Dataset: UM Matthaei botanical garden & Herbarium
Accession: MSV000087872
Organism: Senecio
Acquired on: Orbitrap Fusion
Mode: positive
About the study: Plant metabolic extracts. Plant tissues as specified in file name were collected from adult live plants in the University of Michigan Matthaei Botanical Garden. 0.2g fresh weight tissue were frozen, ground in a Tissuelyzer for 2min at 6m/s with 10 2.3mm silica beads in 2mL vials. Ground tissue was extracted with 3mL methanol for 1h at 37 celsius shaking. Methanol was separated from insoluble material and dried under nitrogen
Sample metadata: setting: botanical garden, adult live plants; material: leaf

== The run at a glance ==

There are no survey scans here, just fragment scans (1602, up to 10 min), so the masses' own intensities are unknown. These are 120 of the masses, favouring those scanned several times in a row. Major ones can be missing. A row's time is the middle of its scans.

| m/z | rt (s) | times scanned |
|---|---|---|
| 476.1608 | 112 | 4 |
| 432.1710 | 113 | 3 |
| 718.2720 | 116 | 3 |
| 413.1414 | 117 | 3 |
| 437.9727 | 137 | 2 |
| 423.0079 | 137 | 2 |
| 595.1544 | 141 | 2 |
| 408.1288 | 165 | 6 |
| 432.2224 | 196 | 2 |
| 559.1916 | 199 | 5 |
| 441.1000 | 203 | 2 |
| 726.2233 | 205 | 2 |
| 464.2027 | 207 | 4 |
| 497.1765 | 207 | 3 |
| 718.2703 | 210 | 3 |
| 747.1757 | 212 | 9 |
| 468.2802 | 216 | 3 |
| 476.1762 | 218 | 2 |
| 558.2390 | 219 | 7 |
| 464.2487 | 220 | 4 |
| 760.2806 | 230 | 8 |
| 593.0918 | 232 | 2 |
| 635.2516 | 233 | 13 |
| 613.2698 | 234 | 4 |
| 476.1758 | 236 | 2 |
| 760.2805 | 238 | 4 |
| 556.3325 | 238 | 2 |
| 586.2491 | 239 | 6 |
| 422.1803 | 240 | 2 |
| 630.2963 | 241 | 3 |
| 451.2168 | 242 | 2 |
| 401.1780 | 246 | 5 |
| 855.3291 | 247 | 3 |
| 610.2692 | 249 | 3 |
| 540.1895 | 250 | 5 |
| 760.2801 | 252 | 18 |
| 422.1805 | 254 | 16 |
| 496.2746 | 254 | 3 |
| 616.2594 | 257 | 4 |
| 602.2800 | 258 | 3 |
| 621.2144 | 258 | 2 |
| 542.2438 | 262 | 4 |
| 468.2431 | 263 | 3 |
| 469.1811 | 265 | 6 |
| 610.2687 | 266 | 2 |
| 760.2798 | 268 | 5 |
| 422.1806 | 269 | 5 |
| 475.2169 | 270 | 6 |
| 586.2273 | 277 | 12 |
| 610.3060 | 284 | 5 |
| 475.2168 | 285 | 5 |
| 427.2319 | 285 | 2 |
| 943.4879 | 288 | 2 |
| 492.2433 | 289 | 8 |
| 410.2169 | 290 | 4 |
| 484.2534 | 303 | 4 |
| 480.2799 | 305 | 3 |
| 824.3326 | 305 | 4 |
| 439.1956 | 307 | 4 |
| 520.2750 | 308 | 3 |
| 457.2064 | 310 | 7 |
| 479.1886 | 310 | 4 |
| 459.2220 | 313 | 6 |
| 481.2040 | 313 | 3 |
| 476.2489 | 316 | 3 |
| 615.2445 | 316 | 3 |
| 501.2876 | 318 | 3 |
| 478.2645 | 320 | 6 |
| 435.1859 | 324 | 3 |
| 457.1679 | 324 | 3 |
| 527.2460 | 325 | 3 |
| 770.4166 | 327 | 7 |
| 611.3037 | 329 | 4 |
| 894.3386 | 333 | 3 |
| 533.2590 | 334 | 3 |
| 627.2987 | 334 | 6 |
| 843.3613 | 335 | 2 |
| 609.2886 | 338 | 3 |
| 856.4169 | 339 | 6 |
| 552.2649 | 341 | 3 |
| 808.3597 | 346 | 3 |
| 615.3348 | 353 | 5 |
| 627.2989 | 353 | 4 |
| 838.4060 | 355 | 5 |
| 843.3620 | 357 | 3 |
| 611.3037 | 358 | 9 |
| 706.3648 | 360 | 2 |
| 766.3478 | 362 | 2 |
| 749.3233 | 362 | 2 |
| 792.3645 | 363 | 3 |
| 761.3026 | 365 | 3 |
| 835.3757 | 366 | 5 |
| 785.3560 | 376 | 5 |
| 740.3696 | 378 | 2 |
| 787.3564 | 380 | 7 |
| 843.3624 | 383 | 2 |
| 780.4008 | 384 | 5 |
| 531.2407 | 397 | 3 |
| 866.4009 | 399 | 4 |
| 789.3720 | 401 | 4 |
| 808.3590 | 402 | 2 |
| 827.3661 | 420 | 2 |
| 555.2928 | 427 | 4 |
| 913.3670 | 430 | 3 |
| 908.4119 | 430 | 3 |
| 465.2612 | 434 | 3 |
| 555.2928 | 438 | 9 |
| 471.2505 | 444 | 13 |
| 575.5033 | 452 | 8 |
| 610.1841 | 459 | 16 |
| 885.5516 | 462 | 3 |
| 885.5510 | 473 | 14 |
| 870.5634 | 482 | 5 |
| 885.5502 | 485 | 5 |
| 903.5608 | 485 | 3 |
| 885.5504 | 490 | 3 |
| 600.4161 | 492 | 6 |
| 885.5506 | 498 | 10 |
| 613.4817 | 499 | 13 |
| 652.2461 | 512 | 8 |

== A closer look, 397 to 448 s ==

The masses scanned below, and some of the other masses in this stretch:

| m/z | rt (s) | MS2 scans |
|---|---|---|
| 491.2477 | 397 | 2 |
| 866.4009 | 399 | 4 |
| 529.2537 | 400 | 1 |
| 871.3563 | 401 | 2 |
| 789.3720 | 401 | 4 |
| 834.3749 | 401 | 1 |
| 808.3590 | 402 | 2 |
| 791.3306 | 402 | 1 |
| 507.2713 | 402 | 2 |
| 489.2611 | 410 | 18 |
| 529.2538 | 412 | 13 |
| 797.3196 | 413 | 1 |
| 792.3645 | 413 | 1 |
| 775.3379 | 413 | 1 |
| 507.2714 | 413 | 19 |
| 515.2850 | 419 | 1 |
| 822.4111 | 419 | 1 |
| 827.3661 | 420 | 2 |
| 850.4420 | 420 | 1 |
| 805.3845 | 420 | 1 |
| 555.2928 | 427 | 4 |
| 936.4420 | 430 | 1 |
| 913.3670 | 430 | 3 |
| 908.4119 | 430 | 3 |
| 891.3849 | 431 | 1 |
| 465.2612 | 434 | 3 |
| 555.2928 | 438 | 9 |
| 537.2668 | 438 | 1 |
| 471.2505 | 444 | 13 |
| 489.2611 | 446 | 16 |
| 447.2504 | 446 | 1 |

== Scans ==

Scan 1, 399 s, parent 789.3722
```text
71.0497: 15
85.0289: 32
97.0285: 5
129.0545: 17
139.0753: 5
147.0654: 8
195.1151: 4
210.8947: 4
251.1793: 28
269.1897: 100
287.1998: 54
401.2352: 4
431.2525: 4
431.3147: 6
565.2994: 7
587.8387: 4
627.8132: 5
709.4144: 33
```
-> Likely formula C38H60O15S ([M+H]+, ion C38H61O15S+).
Peak formulas, by exact mass: m/z 71.0497 C4H7O+; m/z 85.0289 C4H5O2+; m/z 97.0285 C5H5O2+; m/z 129.0545 C6H9O3+; m/z 139.0753 C8H11O2+; m/z 147.0654 C6H11O4+; m/z 251.1793 C19H23+; m/z 269.1897 C19H25O+; m/z 287.1998 C19H27O2+; m/z 401.2352 C21H37O5S+; m/z 431.3147 C27H43O4+; m/z 565.2994 C30H45O10+; m/z 709.4144 C38H61O12+ (loss of SO3)

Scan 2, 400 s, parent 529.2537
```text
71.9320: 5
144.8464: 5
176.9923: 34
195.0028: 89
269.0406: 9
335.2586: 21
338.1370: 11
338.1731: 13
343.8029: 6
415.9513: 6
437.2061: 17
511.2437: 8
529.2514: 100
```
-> Tentatively the lipid LPG 18:3 (C24H43O9P, [M+Na]+).
Peak formulas, by exact mass: m/z 176.9923 C3H7NaO5P+; m/z 195.0028 C3H9NaO6P+; m/z 269.0406 C6H15NaO8P+; m/z 335.2586 C21H35O3+; m/z 338.1731 C18H26O6+•; m/z 437.2061 C21H35NaO6P+ (loss of C3H8O3); m/z 511.2437 C24H41NaO8P+ (loss of H2O); m/z 529.2514 precursor

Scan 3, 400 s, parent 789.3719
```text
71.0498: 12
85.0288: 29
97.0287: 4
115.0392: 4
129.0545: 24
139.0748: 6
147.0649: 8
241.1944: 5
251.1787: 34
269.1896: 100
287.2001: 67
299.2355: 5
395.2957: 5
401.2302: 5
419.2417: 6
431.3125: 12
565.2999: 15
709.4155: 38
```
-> Likely formula C38H60O15S ([M+H]+, ion C38H61O15S+).
Chance of each structure for C38H60O15S [M+H]+: CC1CCC2(OC1)OC1CC3C4CC=C5CC(O)CC(OC6OCC(OS(=O)(=O)O)C(O)C6OC6OC(C)C(O)C(O)C6O)C5(C)C4CCC3(C)C1C2C: 10%; something else: 90%
Peak formulas, by exact mass: m/z 71.0498 C4H7O+; m/z 85.0288 C4H5O2+; m/z 97.0287 C5H5O2+; m/z 115.0392 C5H7O3+; m/z 129.0545 C6H9O3+; m/z 139.0748 C8H11O2+; m/z 147.0649 C6H11O4+; m/z 241.1944 C18H25+; m/z 251.1787 C19H23+; m/z 269.1896 C19H25O+; m/z 287.2001 C19H27O2+; m/z 395.2957 C27H39O2+; m/z 401.2302 C28H33S+; m/z 565.2999 C30H45O10+; m/z 709.4155 C38H61O12+ (loss of SO3)

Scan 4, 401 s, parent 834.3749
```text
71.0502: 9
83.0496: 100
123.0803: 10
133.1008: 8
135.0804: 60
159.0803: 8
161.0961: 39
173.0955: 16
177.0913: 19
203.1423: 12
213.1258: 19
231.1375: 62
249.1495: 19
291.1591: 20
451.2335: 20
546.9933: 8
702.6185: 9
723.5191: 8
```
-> By mass alone: 133.1008 C10H13+, 83.0496 C5H7O+.

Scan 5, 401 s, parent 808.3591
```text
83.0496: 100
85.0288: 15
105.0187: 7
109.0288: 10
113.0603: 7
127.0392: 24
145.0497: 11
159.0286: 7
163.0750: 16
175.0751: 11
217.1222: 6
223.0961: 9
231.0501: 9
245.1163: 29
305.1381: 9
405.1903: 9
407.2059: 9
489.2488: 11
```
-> Likely formula C36H54O19 ([M+NH4]+, ion C36H58NO19+).
Peak formulas, by exact mass: m/z 83.0496 C5H7O+; m/z 85.0288 C4H5O2+; m/z 105.0187 C3H5O4+; m/z 109.0288 C6H5O2+; m/z 113.0603 C6H9O2+; m/z 127.0392 C6H7O3+; m/z 145.0497 C6H9O4+; m/z 159.0286 C6H7O5+; m/z 163.0750 C10H11O2+; m/z 175.0751 C11H11O2+; m/z 217.1222 C14H17O2+; m/z 223.0961 C12H15O4+; m/z 231.0501 C9H11O7+; m/z 245.1163 C15H17O3+; m/z 305.1381 C17H21O5+; m/z 405.1903 C22H29O7+; m/z 407.2059 C22H31O7+; m/z 489.2488 C27H37O8+

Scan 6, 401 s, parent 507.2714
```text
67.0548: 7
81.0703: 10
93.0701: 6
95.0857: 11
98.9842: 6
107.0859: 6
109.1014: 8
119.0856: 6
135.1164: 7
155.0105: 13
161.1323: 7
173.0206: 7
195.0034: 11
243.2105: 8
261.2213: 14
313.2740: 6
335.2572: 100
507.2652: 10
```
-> Probably LPG 18:3, C24H43O9P, as [M+H]+.
Peak formulas, by exact mass: m/z 67.0548 C5H7+; m/z 81.0703 C6H9+; m/z 93.0701 C7H9+; m/z 95.0857 C7H11+; m/z 98.9842 H4O4P+; m/z 107.0859 C8H11+; m/z 109.1014 C8H13+; m/z 119.0856 C9H11+; m/z 135.1164 C10H15+; m/z 155.0105 C3H8O5P+; m/z 161.1323 C12H17+; m/z 173.0206 C3H10O6P+; m/z 243.2105 C18H27+; m/z 261.2213 C18H29O+; m/z 313.2740 C19H37O3+; m/z 335.2572 C21H35O3+

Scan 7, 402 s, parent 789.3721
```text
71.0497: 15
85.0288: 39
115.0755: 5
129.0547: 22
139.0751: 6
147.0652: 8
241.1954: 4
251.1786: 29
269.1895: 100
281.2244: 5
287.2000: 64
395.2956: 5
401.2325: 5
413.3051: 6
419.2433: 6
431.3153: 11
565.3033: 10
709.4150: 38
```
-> Likely formula C38H60O15S ([M+H]+, ion C38H61O15S+).
Chance of each structure for C38H60O15S [M+H]+: CC1CCC2(OC1)OC1CC3C4CC=C5CC(O)CC(OC6OCC(OS(=O)(=O)O)C(O)C6OC6OC(C)C(O)C(O)C6O)C5(C)C4CCC3(C)C1C2C: 10%; something else: 90%
Peak formulas, by exact mass: m/z 71.0497 C4H7O+; m/z 85.0288 C4H5O2+; m/z 115.0755 C6H11O2+; m/z 129.0547 C6H9O3+; m/z 139.0751 C8H11O2+; m/z 147.0652 C6H11O4+; m/z 241.1954 C18H25+; m/z 251.1786 C19H23+; m/z 269.1895 C19H25O+; m/z 287.2000 C19H27O2+; m/z 395.2956 C27H39O2+; m/z 401.2325 C24H33O5+; m/z 413.3051 C27H41O3+; m/z 419.2433 C24H35O6+; m/z 431.3153 C27H43O4+; m/z 709.4150 C38H61O12+ (loss of SO3)

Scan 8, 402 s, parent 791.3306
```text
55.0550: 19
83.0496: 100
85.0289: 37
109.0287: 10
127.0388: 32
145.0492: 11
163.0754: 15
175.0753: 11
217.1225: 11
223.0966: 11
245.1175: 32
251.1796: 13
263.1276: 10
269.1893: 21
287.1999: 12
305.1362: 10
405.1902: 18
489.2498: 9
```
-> Appears at about the same time as scan 5, and the two masses fit one molecule, C36H54O19, as [M+NH4]+ there and [M+H]+ here. The ion is then C36H55O19+.
Peak formulas, by exact mass: m/z 55.0550 C4H7+; m/z 83.0496 C5H7O+; m/z 85.0289 C4H5O2+; m/z 109.0287 C6H5O2+; m/z 127.0388 C6H7O3+; m/z 145.0492 C6H9O4+; m/z 163.0754 C10H11O2+; m/z 175.0753 C11H11O2+; m/z 217.1225 C14H17O2+; m/z 223.0966 C12H15O4+; m/z 245.1175 C15H17O3+; m/z 251.1796 C19H23+; m/z 263.1276 C15H19O4+; m/z 269.1893 C19H25O+; m/z 287.1999 C19H27O2+; m/z 405.1902 C22H29O7+; m/z 489.2498 C27H37O8+

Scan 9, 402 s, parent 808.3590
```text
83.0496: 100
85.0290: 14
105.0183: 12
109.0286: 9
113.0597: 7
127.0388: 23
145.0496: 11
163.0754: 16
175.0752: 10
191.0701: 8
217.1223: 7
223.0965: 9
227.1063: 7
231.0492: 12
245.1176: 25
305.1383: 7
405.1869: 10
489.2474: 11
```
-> Likely formula C36H54O19 ([M+NH4]+, ion C36H58NO19+).
Peak formulas, by exact mass: m/z 83.0496 C5H7O+; m/z 85.0290 C4H5O2+; m/z 105.0183 C3H5O4+; m/z 109.0286 C6H5O2+; m/z 113.0597 C6H9O2+; m/z 127.0388 C6H7O3+; m/z 145.0496 C6H9O4+; m/z 163.0754 C10H11O2+; m/z 175.0752 C11H11O2+; m/z 191.0701 C11H11O3+; m/z 217.1223 C14H17O2+; m/z 223.0965 C12H15O4+; m/z 227.1063 C15H15O2+; m/z 231.0492 C9H11O7+; m/z 245.1176 C15H17O3+; m/z 305.1383 C17H21O5+; m/z 405.1869 C29H25O2+; m/z 489.2474 C27H37O8+

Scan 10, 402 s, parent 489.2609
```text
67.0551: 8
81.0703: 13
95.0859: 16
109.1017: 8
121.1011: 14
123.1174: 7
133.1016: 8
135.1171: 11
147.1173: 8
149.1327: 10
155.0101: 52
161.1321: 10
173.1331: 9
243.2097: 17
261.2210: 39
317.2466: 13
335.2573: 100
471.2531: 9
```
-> Best ion formula, uncertain: C24H42O8P+.
Peak formulas, by exact mass: m/z 67.0551 C5H7+; m/z 81.0703 C6H9+; m/z 95.0859 C7H11+; m/z 109.1017 C8H13+; m/z 121.1011 C9H13+; m/z 123.1174 C9H15+; m/z 133.1016 C10H13+; m/z 135.1171 C10H15+; m/z 147.1173 C11H15+; m/z 149.1327 C11H17+; m/z 155.0101 C3H8O5P+; m/z 161.1321 C12H17+; m/z 173.1331 C13H17+; m/z 261.2210 C18H29O+; m/z 317.2466 C21H33O2+; m/z 335.2573 C21H35O3+; m/z 471.2531 C24H40O7P+ (loss of H2O)

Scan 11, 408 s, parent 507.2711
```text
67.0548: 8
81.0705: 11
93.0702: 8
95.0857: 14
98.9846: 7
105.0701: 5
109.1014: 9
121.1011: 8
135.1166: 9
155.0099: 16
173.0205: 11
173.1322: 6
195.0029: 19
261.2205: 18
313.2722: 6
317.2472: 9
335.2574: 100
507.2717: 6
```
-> Probably LPG 18:3, C24H43O9P, as [M+H]+.
Peak formulas, by exact mass: m/z 67.0548 C5H7+; m/z 81.0705 C6H9+; m/z 93.0702 C7H9+; m/z 95.0857 C7H11+; m/z 98.9846 H4O4P+; m/z 105.0701 C8H9+; m/z 109.1014 C8H13+; m/z 121.1011 C9H13+; m/z 135.1166 C10H15+; m/z 155.0099 C3H8O5P+; m/z 173.0205 C3H10O6P+; m/z 173.1322 C13H17+; m/z 261.2205 C18H29O+; m/z 317.2472 C21H33O2+; m/z 335.2574 C21H35O3+; m/z 507.2717 precursor

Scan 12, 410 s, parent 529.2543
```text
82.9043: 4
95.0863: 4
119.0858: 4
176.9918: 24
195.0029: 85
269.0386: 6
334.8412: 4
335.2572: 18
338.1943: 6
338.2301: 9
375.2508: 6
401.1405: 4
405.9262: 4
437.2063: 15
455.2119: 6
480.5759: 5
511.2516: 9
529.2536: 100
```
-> Tentatively the lipid LPG 18:3 (C24H43O9P, [M+Na]+).
Peak formulas, by exact mass: m/z 95.0863 C7H11+; m/z 119.0858 C9H11+; m/z 176.9918 C3H7NaO5P+; m/z 195.0029 C3H9NaO6P+; m/z 375.2508 C21H36NaO4+; m/z 437.2063 C21H35NaO6P+ (loss of C3H8O3); m/z 529.2536 precursor

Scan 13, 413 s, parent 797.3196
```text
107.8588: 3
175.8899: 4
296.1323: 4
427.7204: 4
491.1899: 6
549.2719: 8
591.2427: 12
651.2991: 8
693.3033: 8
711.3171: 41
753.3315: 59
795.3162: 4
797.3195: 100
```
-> Best ion formula, uncertain: C36H54NaO18+.
Peak formulas, by exact mass: m/z 549.2719 C29H41O10+; m/z 711.3171 C33H52NaO15+ (loss of C3H2O3); m/z 753.3315 C35H54NaO16+ (loss of CO2)

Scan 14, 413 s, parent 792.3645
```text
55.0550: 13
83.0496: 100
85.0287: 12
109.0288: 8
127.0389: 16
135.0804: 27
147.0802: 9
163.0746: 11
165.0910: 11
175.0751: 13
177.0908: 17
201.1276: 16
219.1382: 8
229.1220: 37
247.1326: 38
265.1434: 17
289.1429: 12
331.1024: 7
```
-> By mass alone: 109.0288 C6H5O2+, 85.0287 C4H5O2+, 83.0496 C5H7O+, 55.0550 C4H7+.

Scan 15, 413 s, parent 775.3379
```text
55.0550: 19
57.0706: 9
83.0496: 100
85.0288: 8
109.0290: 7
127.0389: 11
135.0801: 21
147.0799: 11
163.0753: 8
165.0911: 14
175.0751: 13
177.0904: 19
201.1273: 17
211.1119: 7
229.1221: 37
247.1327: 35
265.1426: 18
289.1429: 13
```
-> By mass alone: 109.0290 C6H5O2+, 85.0288 C4H5O2+, 83.0496 C5H7O+, 57.0706 C4H9+, 55.0550 C4H7+.

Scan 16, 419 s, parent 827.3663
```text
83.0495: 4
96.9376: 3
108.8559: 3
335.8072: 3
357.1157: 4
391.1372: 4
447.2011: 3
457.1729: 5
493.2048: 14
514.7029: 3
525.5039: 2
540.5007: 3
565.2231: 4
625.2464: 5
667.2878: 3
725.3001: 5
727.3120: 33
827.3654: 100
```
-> Best ion formula, uncertain: C38H60NaO18+.
Peak formulas, by exact mass: m/z 83.0495 C5H7O+; m/z 357.1157 C14H22NaO9+; m/z 457.1729 C21H29O11+; m/z 565.2231 C26H38NaO12+; m/z 727.3120 C33H52NaO16+; m/z 827.3654 precursor

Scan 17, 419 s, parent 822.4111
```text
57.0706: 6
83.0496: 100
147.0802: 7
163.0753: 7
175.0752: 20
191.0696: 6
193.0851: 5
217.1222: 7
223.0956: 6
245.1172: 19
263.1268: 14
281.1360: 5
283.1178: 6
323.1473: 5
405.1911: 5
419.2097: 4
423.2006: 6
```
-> Best ion formula, uncertain: C38H64NO18+.
Peak formulas, by exact mass: m/z 57.0706 C4H9+; m/z 83.0496 C5H7O+; m/z 147.0802 C10H11O+; m/z 163.0753 C10H11O2+; m/z 175.0752 C11H11O2+; m/z 191.0696 C11H11O3+; m/z 217.1222 C14H17O2+; m/z 223.0956 C12H15O4+; m/z 245.1172 C15H17O3+; m/z 263.1268 C15H19O4+; m/z 283.1178 C14H19O6+; m/z 405.1911 C22H29O7+; m/z 423.2006 C22H31O8+

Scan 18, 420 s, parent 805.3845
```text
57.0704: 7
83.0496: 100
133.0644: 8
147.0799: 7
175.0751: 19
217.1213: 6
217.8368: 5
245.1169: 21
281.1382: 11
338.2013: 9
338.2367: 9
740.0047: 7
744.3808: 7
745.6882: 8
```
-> The ion is C38H61O18+.
Peak formulas, by exact mass: m/z 57.0704 C4H9+; m/z 83.0496 C5H7O+; m/z 133.0644 C9H9O+; m/z 147.0799 C10H11O+; m/z 175.0751 C11H11O2+; m/z 245.1169 C15H17O3+; m/z 281.1382 C15H21O5+

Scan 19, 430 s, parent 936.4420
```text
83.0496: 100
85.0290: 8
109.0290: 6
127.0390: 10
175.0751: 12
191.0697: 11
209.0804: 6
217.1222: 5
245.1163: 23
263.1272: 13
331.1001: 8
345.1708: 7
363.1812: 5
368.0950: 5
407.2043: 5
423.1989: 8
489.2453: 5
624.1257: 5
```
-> By mass alone: 127.0390 C6H7O3+, 109.0290 C6H5O2+, 85.0290 C4H5O2+, 83.0496 C5H7O+.

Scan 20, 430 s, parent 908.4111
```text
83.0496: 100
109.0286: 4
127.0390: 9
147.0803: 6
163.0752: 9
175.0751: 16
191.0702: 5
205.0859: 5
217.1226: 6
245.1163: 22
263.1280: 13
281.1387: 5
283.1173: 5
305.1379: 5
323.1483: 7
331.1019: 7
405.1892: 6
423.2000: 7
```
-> Best ion formula, uncertain: C41H66NO21+.
Peak formulas, by exact mass: m/z 83.0496 C5H7O+; m/z 109.0286 C6H5O2+; m/z 127.0390 C6H7O3+; m/z 147.0803 C10H11O+; m/z 163.0752 C10H11O2+; m/z 175.0751 C11H11O2+; m/z 191.0702 C11H11O3+; m/z 205.0859 C12H13O3+; m/z 217.1226 C14H17O2+; m/z 245.1163 C15H17O3+; m/z 263.1280 C15H19O4+; m/z 281.1387 C15H21O5+; m/z 283.1173 C14H19O6+; m/z 305.1379 C17H21O5+; m/z 323.1483 C17H23O6+; m/z 331.1019 C14H19O9+; m/z 405.1892 C22H29O7+; m/z 423.2000 C22H31O8+

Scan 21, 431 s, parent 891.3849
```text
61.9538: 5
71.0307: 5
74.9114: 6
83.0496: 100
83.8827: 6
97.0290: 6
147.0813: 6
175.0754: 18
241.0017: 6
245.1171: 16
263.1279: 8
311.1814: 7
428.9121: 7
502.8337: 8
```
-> Best ion formula, uncertain: C41H63O21+. Another ion of the same compound would help confirm this.
Peak formulas, by exact mass: m/z 83.0496 C5H7O+; m/z 97.0290 C5H5O2+; m/z 147.0813 C10H11O+; m/z 175.0754 C11H11O2+; m/z 245.1171 C15H17O3+; m/z 263.1279 C15H19O4+; m/z 311.1814 C24H23+

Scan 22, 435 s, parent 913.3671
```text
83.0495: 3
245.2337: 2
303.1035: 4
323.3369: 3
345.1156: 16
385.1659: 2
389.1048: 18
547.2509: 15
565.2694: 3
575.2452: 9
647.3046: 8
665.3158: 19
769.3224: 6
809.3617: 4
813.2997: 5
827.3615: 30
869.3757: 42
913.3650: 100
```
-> Best ion formula, uncertain: C41H62NaO21+.
Peak formulas, by exact mass: m/z 83.0495 C5H7O+; m/z 303.1035 C20H15O3+; m/z 345.1156 C13H22NaO9+; m/z 385.1659 C22H25O6+; m/z 389.1048 C14H22NaO11+; m/z 547.2509 C27H40NaO10+; m/z 565.2694 C22H45O16+; m/z 575.2452 C28H40NaO11+; m/z 769.3224 C35H54NaO17+; m/z 869.3757 C40H62NaO19+ (loss of CO2); m/z 913.3650 precursor

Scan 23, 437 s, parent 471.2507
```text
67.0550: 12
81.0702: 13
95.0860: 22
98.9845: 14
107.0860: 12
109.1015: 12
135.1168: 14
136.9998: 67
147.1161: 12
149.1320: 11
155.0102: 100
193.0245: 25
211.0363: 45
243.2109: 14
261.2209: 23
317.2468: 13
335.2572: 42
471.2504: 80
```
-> Best ion formula, uncertain: C24H40O7P+.
Peak formulas, by exact mass: m/z 67.0550 C5H7+; m/z 81.0702 C6H9+; m/z 95.0860 C7H11+; m/z 98.9845 H4O4P+; m/z 107.0860 C8H11+; m/z 109.1015 C8H13+; m/z 135.1168 C10H15+; m/z 136.9998 C3H6O4P+; m/z 147.1161 C11H15+; m/z 149.1320 C11H17+; m/z 155.0102 C3H8O5P+; m/z 211.0363 C6H12O6P+; m/z 243.2109 C18H27+; m/z 261.2209 C18H29O+; m/z 317.2468 C21H33O2+; m/z 335.2572 C21H35O3+; m/z 471.2504 precursor

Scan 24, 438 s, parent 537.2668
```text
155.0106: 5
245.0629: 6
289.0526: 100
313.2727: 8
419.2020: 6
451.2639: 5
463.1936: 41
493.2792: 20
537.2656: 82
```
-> Likely formula C26H42O10 ([M+Na]+, ion C26H42NaO10+).
Peak formulas, by exact mass: m/z 245.0629 C8H14NaO7+; m/z 289.0526 C9H14NaO9+; m/z 313.2727 C19H37O3+; m/z 463.1936 C22H32NaO9+ (loss of C4H10O); m/z 493.2792 C25H42NaO8+ (loss of CO2); m/z 537.2656 precursor

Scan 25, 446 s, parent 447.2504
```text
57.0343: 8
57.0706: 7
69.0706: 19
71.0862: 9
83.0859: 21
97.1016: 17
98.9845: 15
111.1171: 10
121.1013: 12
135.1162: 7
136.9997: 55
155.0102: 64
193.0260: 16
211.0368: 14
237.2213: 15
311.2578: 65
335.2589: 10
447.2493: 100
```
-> Best ion formula, uncertain: C22H40O7P+.
Peak formulas, by exact mass: m/z 57.0343 C3H5O+; m/z 57.0706 C4H9+; m/z 69.0706 C5H9+; m/z 71.0862 C5H11+; m/z 83.0859 C6H11+; m/z 97.1016 C7H13+; m/z 98.9845 H4O4P+; m/z 111.1171 C8H15+; m/z 121.1013 C9H13+; m/z 135.1162 C10H15+; m/z 136.9997 C3H6O4P+; m/z 155.0102 C3H8O5P+; m/z 193.0260 C6H10O5P+; m/z 211.0368 C6H12O6P+; m/z 237.2213 C16H29O+; m/z 311.2578 C19H35O3+; m/z 335.2589 C21H35O3+; m/z 447.2493 precursor

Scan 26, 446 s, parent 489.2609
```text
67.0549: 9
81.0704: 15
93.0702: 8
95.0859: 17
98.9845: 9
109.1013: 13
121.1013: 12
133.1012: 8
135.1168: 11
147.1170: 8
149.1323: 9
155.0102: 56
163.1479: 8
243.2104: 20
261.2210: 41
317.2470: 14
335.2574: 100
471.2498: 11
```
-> Best ion formula, uncertain: C24H42O8P+.
Peak formulas, by exact mass: m/z 67.0549 C5H7+; m/z 81.0704 C6H9+; m/z 93.0702 C7H9+; m/z 95.0859 C7H11+; m/z 98.9845 H4O4P+; m/z 109.1013 C8H13+; m/z 121.1013 C9H13+; m/z 133.1012 C10H13+; m/z 135.1168 C10H15+; m/z 147.1170 C11H15+; m/z 149.1323 C11H17+; m/z 155.0102 C3H8O5P+; m/z 163.1479 C12H19+; m/z 243.2104 C18H27+; m/z 261.2210 C18H29O+; m/z 317.2470 C21H33O2+; m/z 335.2574 C21H35O3+; m/z 471.2498 C24H40O7P+ (loss of H2O)

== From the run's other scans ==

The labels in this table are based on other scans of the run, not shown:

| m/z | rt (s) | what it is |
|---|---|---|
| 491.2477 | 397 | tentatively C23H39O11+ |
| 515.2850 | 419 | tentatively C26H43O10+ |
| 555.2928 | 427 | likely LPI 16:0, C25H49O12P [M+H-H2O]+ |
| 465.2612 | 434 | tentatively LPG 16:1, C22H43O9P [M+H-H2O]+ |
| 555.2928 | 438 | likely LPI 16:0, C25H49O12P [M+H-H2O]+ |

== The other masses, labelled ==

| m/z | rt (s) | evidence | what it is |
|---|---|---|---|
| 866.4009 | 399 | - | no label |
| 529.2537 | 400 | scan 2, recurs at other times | tentatively LPG 18:3, C24H43O9P [M+Na]+ (perhaps background, or a peak's tail) |
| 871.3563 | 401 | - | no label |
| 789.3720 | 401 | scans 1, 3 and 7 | probably C38H60O15S [M+H]+ |
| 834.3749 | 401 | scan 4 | no label |
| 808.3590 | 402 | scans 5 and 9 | probably C36H54O19 [M+NH4]+ |
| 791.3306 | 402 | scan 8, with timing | probably [M+H]+ of the molecule that gives 808.3590 (C36H54O19) |
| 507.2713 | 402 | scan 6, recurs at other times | likely LPG 18:3, C24H43O9P [M+H]+ (perhaps background, or a peak's tail) |
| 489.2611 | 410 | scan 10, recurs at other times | tentatively C24H42O8P+ (perhaps background, or a peak's tail) |
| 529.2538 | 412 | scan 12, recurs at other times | tentatively LPG 18:3, C24H43O9P [M+Na]+ (perhaps background, or a peak's tail) |
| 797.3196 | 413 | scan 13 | tentatively C36H54NaO18+ |
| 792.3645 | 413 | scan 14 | no label |
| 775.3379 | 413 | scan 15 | no label |
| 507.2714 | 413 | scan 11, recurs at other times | likely LPG 18:3, C24H43O9P [M+H]+ (perhaps background, or a peak's tail) |
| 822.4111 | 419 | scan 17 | tentatively C38H64NO18+ |
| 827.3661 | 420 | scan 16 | tentatively C38H60NaO18+ |
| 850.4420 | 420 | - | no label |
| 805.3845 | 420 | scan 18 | C38H61O18+ |
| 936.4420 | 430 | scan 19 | no label |
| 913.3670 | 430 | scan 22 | tentatively C41H62NaO21+ |
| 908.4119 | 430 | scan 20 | tentatively C41H66NO21+ |
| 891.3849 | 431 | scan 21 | tentatively C41H63O21+ |
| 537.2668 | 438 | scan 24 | probably C26H42O10 [M+Na]+ |
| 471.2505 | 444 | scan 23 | tentatively C24H40O7P+ |
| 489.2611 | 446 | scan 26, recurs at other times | tentatively C24H42O8P+ (perhaps background, or a peak's tail) |
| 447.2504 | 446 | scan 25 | tentatively C22H40O7P+ |

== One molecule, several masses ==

- At 402 s, 2 masses probably come from one molecule, C36H54O19: 808.3590 [M+NH4]+ and 791.3306 [M+H]+.